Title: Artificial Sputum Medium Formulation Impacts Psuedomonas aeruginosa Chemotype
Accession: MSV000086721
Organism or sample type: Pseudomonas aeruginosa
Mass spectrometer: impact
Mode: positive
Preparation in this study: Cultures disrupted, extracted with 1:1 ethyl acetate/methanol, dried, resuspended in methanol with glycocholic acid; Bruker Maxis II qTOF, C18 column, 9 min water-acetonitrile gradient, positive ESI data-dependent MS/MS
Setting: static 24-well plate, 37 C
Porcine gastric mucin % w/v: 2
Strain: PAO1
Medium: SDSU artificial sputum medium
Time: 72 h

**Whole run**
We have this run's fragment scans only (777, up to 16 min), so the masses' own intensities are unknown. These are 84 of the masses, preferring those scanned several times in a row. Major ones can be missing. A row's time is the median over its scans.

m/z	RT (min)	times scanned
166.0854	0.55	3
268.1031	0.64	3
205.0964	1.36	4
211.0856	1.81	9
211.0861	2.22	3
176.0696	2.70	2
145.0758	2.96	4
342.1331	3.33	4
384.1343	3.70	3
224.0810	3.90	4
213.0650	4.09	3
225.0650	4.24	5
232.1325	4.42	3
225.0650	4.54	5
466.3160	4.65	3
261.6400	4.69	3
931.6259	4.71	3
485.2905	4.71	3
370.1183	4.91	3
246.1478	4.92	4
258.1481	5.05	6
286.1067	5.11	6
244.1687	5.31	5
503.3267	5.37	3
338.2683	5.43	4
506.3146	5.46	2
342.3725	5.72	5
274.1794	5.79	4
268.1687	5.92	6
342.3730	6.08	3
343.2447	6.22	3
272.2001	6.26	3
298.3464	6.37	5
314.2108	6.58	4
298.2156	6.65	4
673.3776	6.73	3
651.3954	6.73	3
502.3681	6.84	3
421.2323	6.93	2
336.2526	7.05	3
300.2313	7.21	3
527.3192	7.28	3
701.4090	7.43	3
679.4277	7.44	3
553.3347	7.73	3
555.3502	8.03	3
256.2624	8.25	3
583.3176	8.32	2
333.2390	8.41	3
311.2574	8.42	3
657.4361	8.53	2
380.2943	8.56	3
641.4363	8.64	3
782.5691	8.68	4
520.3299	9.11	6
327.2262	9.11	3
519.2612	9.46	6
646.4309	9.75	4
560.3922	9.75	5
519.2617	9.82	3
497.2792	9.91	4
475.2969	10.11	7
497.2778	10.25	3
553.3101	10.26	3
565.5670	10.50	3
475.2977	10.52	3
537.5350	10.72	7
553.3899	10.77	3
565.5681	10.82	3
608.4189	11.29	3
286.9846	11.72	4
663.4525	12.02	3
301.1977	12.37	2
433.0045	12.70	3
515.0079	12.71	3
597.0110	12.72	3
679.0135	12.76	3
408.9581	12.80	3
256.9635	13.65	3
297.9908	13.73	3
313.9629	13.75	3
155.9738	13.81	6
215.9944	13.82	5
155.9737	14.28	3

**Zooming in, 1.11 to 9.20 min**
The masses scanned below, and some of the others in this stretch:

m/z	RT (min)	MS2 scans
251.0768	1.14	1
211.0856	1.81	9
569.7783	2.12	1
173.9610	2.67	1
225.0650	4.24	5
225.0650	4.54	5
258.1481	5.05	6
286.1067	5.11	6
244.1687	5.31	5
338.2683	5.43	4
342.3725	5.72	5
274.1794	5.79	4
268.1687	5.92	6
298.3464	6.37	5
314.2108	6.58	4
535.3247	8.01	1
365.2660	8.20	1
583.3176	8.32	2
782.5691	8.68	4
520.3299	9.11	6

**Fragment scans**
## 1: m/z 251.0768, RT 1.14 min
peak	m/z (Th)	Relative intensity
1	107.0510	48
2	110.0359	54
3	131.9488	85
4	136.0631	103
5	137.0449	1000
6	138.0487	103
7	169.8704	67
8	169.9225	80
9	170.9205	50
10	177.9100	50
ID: Likely formula C10H10N4O4 ([M+H]+, ion C10H11N4O4+).
Peak assignments:
- 136.0631: C7H8N2O+•
- 137.0449: C5H5N4O+
Possible structures (probability):
- O=c1[nH]cnc2c1ncn2C1OC(CO)=CC1O as [M+H]+, p=10%
- O=c1[nH]cnc2c1ncn2C1C=C(O)C(CO)O1 as [M+H]+ (in silico), p=5%
- Inosine, O=c1nc[nH]c2c1ncn2C1OC(CO)C(O)C1O as [M+H-H2O]+, p=3%
- none of these, p=82%

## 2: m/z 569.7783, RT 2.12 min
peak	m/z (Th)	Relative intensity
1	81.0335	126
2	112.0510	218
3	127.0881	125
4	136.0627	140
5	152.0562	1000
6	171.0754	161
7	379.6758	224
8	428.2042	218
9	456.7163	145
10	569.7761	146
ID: Small ions: 171.0754 C7H11N2O3+, 81.0335 C5H5O+. No formula scored well. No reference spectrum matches.

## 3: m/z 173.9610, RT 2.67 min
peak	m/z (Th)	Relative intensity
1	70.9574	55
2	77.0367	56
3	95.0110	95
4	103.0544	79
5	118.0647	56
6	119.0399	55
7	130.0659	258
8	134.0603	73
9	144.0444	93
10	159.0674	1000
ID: No formula scored well. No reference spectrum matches.

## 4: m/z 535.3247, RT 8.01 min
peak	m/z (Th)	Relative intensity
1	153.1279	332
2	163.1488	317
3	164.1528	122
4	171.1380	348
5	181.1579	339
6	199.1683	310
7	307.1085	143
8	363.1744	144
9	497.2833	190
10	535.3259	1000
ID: Tentative composition C30H47O8+.

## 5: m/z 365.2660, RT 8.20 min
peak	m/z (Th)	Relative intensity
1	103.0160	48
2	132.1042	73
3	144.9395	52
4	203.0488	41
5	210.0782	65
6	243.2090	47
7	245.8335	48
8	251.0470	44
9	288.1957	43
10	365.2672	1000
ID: Tentative composition C20H38NaO4+. Another ion of the same compound would help confirm this.

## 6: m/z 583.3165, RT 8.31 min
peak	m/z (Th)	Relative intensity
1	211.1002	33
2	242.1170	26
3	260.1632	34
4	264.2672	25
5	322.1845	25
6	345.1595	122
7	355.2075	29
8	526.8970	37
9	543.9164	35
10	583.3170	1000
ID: No formula scored well. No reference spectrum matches.

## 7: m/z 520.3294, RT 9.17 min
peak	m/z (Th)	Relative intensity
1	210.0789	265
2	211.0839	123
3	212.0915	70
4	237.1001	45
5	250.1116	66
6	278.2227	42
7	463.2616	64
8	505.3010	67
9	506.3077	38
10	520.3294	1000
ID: No formula scored well. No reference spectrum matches.

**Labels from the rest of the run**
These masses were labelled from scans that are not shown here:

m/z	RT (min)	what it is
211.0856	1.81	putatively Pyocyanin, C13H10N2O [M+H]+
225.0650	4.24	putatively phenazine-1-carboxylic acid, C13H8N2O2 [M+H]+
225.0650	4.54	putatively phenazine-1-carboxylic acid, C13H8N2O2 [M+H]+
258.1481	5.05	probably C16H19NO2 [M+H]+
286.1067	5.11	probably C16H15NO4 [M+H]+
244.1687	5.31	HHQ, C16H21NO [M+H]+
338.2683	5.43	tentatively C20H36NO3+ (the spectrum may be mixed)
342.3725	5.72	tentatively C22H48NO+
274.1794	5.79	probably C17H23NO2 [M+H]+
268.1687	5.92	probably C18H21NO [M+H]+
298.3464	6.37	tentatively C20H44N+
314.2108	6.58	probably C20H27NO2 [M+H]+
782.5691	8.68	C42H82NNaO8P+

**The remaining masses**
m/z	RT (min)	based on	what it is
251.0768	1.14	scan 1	probably C10H10N4O4 [M+H]+
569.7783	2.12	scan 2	unassigned
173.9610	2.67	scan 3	unassigned
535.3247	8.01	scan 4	tentatively C30H47O8+
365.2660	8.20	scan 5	tentatively C20H38NaO4+
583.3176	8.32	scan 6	unassigned
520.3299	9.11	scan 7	unassigned